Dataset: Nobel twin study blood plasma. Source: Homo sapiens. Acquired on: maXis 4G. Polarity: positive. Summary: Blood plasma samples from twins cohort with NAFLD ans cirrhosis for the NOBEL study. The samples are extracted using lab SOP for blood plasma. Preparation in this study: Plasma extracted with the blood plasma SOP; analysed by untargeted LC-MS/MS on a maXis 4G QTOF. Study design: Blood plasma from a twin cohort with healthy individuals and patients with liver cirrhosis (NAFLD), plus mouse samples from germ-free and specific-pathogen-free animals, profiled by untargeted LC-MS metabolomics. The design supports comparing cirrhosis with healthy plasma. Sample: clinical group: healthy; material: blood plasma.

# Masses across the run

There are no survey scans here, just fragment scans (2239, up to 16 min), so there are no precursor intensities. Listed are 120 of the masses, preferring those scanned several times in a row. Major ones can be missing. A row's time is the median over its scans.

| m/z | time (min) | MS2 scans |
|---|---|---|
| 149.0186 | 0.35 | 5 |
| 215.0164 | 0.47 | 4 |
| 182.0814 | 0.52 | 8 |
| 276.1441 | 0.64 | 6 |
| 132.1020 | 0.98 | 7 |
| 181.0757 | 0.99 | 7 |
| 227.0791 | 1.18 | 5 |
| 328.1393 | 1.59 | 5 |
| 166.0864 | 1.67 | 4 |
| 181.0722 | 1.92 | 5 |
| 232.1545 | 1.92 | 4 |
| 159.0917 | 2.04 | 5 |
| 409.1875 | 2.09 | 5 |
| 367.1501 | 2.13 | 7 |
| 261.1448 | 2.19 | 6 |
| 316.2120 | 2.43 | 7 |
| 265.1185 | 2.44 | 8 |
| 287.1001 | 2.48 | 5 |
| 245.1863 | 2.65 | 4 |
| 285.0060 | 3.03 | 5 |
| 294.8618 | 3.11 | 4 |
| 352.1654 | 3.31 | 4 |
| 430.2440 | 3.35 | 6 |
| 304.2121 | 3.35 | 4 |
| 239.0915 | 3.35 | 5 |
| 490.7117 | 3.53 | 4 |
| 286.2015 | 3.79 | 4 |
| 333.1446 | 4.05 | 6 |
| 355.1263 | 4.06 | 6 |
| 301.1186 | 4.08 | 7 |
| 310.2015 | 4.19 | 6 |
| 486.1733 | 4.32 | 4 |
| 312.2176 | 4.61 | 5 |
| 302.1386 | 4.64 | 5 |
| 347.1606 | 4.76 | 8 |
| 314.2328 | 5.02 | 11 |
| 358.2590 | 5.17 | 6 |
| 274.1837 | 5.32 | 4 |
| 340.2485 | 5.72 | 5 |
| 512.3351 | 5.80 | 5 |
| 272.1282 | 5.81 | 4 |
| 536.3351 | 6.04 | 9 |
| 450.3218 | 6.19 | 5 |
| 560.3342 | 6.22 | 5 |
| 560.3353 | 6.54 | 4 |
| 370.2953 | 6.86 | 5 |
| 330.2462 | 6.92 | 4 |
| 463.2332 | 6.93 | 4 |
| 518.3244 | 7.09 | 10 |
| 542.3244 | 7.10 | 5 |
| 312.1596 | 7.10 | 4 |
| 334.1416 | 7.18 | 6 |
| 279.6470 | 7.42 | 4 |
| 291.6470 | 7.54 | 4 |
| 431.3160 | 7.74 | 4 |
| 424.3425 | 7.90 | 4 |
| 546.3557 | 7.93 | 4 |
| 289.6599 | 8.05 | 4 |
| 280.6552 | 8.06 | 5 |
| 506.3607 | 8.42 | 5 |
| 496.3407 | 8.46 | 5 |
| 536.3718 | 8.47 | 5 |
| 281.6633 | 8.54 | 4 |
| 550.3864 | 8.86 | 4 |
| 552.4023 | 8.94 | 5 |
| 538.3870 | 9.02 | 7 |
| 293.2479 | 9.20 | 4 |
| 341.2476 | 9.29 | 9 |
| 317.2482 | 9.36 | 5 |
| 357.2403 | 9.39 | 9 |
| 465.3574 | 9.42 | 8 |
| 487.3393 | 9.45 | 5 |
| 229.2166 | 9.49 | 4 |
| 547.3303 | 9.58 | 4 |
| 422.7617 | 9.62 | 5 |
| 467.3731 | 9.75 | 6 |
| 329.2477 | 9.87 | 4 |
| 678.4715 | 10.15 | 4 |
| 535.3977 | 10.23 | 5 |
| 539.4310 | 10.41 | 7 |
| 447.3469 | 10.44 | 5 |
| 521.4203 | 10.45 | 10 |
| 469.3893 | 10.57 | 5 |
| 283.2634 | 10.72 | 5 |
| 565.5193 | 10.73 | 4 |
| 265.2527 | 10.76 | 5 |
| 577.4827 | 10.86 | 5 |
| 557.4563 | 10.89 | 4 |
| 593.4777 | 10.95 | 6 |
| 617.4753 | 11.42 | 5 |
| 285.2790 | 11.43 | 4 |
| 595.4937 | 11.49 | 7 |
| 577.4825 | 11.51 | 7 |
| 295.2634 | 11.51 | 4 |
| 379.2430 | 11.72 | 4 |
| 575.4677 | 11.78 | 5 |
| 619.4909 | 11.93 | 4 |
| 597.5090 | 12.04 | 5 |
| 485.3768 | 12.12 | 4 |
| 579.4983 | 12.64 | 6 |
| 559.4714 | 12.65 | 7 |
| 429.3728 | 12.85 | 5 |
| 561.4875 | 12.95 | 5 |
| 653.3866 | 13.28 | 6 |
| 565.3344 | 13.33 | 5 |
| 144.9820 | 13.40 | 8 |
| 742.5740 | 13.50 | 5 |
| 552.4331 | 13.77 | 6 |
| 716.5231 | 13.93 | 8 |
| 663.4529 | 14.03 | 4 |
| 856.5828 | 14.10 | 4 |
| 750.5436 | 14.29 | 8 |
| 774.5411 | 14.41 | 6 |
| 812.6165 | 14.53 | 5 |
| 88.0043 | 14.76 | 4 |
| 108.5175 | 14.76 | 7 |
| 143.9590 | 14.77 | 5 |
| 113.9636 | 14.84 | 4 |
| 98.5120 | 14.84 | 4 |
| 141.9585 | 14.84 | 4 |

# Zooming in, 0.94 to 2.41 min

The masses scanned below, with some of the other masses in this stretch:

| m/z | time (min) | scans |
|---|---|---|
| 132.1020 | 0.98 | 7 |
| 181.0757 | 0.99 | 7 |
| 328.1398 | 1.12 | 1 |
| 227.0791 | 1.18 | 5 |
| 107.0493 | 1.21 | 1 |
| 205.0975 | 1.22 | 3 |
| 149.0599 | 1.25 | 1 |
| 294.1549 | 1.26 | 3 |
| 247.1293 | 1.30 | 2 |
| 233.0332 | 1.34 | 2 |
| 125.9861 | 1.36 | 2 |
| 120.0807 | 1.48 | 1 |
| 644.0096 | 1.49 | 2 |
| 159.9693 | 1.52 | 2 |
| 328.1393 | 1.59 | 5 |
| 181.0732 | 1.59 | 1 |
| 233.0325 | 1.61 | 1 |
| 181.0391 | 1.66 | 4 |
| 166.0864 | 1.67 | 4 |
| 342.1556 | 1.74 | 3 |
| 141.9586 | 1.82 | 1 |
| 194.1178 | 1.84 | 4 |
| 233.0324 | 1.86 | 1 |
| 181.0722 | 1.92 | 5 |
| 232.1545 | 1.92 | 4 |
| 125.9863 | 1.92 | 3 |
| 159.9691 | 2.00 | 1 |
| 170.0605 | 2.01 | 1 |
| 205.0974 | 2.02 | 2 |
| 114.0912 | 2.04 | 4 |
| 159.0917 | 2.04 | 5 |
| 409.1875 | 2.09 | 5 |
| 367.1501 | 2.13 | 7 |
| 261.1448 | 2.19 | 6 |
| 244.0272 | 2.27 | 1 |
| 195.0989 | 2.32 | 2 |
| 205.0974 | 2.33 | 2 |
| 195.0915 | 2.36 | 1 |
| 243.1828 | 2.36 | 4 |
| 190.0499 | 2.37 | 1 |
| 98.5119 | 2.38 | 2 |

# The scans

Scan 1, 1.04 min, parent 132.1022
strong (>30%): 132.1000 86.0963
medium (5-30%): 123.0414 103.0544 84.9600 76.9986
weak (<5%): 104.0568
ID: Tentatively Leucine, CC(C)CC(N)C(=O)O or a related isomer (C6H13NO2, [M+H]+). (p = 0.60). Class: Carboxylic acids and derivatives.
Assigned peaks: 86.0963 = C5H12N+

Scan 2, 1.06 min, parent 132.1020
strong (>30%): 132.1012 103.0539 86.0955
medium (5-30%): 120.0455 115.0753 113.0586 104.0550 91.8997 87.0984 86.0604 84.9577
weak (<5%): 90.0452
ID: Tentatively Leucine, CC(C)CC(N)C(=O)O or a related isomer (C6H13NO2, [M+H]+). (p = 0.54). Class: Carboxylic acids and derivatives. A better scan would help confirm this.
Assigned peaks: 86.0604 = C4H8NO+; 86.0955 = C5H12N+; 115.0753 = C6H11O2+; 132.1012 = C6H14NO2+ (precursor)

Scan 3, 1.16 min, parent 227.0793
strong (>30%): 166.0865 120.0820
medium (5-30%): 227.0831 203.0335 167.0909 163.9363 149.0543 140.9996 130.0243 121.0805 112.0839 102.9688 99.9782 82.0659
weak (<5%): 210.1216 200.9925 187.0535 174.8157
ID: Ion formula C11H12N2NaO2+; adduct and structure open. Another ion of the same compound would help confirm this.

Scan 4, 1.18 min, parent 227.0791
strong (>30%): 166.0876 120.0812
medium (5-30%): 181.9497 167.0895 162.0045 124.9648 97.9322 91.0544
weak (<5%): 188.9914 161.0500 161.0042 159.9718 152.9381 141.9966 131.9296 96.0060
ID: Ion formula C11H12N2NaO2+; adduct and structure open. Another ion of the same compound would help confirm this.

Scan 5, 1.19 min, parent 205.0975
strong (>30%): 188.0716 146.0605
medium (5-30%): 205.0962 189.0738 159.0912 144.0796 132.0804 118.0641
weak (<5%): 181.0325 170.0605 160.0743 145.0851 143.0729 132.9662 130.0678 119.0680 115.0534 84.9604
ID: Ion formula C11H13N2O2+; adduct and structure open. A better scan would help confirm this. (p = 0.95).
Chance of each structure for C11H12N2O2 [M+H]+: Tryptophan, NC(Cc1c[nH]c2ccccc12)C(=O)O, p=17%; 2-(1H-indol-3-ylmethylamino)acetic acid, O=C(O)CNCc1c[nH]c2ccccc12, p=8%; none of these, p=75%
Assigned peaks: 132.0804 = C9H10N+; 146.0605 = C9H8NO+; 159.0912 = C10H11N2+; 170.0605 = C11H8NO+; 188.0716 = C11H10NO2+; 205.0962 = C11H13N2O2+ (precursor)

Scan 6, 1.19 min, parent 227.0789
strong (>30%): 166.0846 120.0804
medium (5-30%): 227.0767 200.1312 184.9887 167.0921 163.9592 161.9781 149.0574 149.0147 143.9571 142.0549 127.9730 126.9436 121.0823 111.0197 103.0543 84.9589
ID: C11H12N2NaO2+; most likely C11H12N2O2 as [M+Na]+. No structure assigned. Another ion of the same compound would help confirm this. (p = 0.80).
Assigned peaks: 103.0543 = C8H7+; 120.0804 = C8H10N+; 149.0574 = C7H10NaO2+; 227.0767 = C11H12N2NaO2+ (precursor)

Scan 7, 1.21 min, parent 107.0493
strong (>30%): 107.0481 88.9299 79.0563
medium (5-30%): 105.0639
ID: Tentative composition C7H7O+.

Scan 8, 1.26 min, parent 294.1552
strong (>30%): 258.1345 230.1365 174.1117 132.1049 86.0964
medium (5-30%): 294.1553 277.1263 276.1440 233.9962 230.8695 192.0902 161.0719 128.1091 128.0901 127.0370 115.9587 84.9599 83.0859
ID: Tentative composition C12H24NO7+. Much of the strong signal is not assigned to this ion.

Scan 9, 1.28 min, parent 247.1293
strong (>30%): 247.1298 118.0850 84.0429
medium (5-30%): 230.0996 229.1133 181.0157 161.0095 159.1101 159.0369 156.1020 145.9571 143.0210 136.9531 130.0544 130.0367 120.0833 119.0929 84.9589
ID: Ion formula C10H19N2O5+; adduct and structure open. A better scan would help confirm this.

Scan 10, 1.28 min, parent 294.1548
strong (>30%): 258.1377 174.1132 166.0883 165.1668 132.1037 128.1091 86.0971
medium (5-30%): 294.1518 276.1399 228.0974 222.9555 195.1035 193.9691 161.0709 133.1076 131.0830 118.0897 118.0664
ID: Tentative composition C12H24NO7+. Much of the strong signal is not assigned to this ion.

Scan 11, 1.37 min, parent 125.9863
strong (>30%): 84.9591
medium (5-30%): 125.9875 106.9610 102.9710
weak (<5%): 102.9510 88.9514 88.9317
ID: Reads as inorganic or metal-containing ion. (p = 0.80)

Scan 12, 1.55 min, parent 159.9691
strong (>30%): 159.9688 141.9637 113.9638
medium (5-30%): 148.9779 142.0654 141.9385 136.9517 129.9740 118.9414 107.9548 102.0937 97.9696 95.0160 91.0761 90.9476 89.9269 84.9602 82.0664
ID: Reads as inorganic or metal-containing ion. (p = 0.65)

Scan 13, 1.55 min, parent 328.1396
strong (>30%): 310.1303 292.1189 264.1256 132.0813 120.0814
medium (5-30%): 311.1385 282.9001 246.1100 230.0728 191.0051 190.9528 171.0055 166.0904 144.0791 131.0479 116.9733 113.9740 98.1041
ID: C15H22NO7+; most likely C15H21NO7 as [M+H]+. No structure assigned.

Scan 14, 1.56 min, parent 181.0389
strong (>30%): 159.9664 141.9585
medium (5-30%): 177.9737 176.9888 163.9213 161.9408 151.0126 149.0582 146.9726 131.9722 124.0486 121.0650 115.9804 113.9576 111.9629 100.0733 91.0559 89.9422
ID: Reads as inorganic or metal-containing ion. (p = 0.65)

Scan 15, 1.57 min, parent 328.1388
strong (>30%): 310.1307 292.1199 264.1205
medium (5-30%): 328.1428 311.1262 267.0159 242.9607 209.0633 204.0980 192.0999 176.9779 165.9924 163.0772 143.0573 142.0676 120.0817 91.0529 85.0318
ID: C15H22NO7+; most likely C15H21NO7 as [M+H]+. No structure assigned.

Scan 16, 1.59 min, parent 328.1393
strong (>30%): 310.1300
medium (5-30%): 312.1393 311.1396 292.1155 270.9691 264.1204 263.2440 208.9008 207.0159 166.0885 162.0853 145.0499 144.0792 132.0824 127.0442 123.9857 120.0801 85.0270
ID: C15H22NO7+; most likely C15H21NO7 as [M+H]+. No structure assigned.

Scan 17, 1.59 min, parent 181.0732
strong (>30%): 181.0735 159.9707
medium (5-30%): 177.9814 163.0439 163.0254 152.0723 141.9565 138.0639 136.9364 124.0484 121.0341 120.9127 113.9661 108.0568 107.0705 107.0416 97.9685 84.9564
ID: Reads as inorganic or metal-containing ion. A better scan would help confirm this. (p = 0.78)

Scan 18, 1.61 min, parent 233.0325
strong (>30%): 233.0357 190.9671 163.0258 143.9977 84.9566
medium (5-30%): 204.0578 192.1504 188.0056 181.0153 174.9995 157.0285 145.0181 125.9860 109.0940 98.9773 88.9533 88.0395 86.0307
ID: Tentative composition C9H10KN2O3+.

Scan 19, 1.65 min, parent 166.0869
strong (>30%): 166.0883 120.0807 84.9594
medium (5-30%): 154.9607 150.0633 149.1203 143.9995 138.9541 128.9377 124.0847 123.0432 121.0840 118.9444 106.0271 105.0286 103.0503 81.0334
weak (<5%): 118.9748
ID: Losses from the precursor: CH2O2 to 120.0807. Low-mass fragments fit 120.0807 C8H10N+, 81.0334 C5H5O+. Often a marker: 120.0807 (phenylalanine immonium); isomers are possible. No formula scored well. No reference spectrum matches.

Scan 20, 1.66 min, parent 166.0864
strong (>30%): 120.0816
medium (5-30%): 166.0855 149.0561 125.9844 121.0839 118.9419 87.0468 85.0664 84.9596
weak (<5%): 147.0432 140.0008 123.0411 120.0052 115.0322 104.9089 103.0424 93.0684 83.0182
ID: Ion formula C9H12NO2+; adduct and structure open. (p = 1.00).
Chance of each structure: Cinnamic acid, O=C(O)C=Cc1ccccc1 as [M+NH4]+, p=23%; Phenylalanine, NC(Cc1ccccc1)C(=O)O as [M+H]+, p=3%; none of these, p=74%
Assigned peaks: 120.0816 = C8H10N+; 166.0855 = C9H12NO2+ (precursor)

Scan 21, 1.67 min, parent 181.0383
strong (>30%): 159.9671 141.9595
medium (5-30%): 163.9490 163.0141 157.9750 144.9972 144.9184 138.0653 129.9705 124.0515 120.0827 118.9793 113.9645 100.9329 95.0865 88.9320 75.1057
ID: Reads as inorganic or metal-containing ion. (p = 0.65)

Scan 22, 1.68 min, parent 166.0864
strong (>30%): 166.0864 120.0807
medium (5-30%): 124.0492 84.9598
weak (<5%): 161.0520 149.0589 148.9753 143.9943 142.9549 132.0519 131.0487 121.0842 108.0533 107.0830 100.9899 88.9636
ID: Likely Phenylalanine, NC(Cc1ccccc1)C(=O)O (C9H11NO2, [M+H]+). (p = 0.85). Class: Carboxylic acids and derivatives. A better scan would help confirm this.
Chance of each structure for C9H11NO2 [M+H]+: Phenylalanine, NC(Cc1ccccc1)C(=O)O, p=85%; none of these, p=15%
Assigned peaks: 120.0807 = C8H10N+ phenylalanine immonium; 131.0487 = C9H7O+; 166.0864 = C9H12NO2+ (precursor)

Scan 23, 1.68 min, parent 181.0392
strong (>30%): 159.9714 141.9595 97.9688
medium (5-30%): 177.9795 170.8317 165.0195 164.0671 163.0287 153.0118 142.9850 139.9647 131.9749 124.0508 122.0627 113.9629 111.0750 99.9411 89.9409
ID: Reads as inorganic or metal-containing ion. (p = 0.65)

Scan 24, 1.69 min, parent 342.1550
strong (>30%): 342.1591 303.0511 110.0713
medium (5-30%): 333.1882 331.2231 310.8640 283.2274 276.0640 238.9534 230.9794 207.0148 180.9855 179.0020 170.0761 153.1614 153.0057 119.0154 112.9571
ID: Low-mass fragments fit 110.0713 C5H8N3+. Often a marker: 110.0713 (histidine immonium); isomers are possible. No formula scored well. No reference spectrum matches.

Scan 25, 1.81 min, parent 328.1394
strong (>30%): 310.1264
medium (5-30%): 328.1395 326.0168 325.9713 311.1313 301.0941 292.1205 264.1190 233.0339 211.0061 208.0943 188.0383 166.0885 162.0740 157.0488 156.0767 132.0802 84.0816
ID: C15H22NO7+; most likely C15H21NO7 as [M+H]+. No structure assigned.

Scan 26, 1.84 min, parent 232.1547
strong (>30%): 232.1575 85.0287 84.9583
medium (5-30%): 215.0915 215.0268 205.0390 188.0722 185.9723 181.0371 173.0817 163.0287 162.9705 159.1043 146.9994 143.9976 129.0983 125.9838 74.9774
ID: Losses from the precursor: C3H9N to 173.0817. Low-mass fragments fit 85.0287 C4H5O2+. No formula scored well. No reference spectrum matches.

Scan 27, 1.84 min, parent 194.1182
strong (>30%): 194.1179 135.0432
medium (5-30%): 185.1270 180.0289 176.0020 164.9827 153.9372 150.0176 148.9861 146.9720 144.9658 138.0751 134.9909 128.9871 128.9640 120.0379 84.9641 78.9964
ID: Tentative composition C11H16NO2+. A better scan would help confirm this.

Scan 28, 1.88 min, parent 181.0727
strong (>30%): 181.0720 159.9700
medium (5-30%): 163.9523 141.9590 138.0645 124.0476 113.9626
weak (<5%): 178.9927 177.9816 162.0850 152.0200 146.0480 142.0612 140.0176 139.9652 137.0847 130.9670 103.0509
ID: Tentative composition C7H9N4O2+. A better scan would help confirm this.

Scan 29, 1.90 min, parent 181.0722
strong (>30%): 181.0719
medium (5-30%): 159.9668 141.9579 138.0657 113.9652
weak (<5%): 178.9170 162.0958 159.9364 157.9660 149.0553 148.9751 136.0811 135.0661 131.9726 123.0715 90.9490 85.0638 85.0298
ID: Ion formula C7H9N4O2+; adduct and structure open. A better scan would help confirm this.

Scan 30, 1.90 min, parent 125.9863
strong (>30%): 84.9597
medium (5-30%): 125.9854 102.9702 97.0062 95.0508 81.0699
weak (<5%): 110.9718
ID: Likely calcium adduct ion: CaC3H4NO2+. (p = 0.65)

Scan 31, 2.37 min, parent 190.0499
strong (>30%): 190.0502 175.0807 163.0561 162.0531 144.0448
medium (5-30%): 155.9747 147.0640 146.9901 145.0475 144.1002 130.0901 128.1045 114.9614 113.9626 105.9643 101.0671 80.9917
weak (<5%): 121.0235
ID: C10H8NO3+; most likely C10H7NO3 as [M+H]+. No structure assigned.

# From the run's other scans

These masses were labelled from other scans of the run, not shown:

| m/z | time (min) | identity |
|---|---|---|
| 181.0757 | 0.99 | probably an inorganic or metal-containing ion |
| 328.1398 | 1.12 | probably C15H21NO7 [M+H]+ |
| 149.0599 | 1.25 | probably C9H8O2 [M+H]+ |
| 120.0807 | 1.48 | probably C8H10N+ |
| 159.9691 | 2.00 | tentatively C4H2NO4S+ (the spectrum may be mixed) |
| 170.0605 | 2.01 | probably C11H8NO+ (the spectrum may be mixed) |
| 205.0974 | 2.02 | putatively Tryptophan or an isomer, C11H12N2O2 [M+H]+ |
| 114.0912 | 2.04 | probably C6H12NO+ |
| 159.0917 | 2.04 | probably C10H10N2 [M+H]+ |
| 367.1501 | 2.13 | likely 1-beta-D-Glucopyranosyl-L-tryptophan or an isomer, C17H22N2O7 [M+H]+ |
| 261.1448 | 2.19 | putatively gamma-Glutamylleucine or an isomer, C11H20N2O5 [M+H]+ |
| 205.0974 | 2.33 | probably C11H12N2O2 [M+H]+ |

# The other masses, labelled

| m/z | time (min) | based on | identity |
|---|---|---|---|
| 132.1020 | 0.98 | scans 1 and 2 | tentatively Leucine or an isomer, C6H13NO2 [M+H]+ |
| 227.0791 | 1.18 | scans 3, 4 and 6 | probably C11H12N2O2 [M+Na]+ |
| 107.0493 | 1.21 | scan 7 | tentatively C7H7O+ |
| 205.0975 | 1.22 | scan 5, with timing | probably [M+H]+ of the molecule that gives 227.0791 (C11H12N2O2) |
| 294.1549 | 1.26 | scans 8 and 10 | tentatively C12H24NO7+ (the spectrum may be mixed) |
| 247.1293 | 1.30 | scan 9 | probably C10H19N2O5+ |
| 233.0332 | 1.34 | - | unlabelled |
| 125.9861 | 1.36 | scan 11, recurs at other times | probably an inorganic or metal-containing ion (perhaps background, or a peak's tail) |
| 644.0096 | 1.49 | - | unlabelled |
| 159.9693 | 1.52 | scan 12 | probably an inorganic or metal-containing ion |
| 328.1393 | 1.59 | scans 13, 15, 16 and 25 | probably C15H21NO7 [M+H]+ |
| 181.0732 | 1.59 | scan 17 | probably an inorganic or metal-containing ion |
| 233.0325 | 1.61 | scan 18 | tentatively C9H10KN2O3+ |
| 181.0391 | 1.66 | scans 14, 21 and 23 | probably an inorganic or metal-containing ion |
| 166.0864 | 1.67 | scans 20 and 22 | likely Phenylalanine, C9H11NO2 [M+H]+ |
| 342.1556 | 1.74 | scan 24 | unlabelled |
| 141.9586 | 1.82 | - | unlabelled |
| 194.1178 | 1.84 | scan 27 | tentatively C11H16NO2+ |
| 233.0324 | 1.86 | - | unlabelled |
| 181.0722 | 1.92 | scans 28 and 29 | tentatively C7H9N4O2+ |
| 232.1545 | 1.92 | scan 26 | unlabelled |
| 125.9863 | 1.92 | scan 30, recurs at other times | probably a calcium adduct ion (perhaps background, or a peak's tail) |
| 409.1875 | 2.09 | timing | probably [2M+H]+ of the molecule that gives 205.0974 (putatively Tryptophan or an isomer) |
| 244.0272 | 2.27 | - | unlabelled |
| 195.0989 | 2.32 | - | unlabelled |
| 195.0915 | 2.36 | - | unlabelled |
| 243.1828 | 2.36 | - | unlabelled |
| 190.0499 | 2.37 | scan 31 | probably C10H7NO3 [M+H]+ |
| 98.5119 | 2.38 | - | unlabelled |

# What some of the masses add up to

- At 1.18 min, 2 masses probably come from one molecule, C11H12N2O2: 227.0791 [M+Na]+ and 205.0975 [M+H]+.
- At 2.02 min, 2 masses probably come from one molecule, putatively Tryptophan or an isomer (C11H12N2O2): 205.0974 [M+H]+ and 409.1875 [2M+H]+.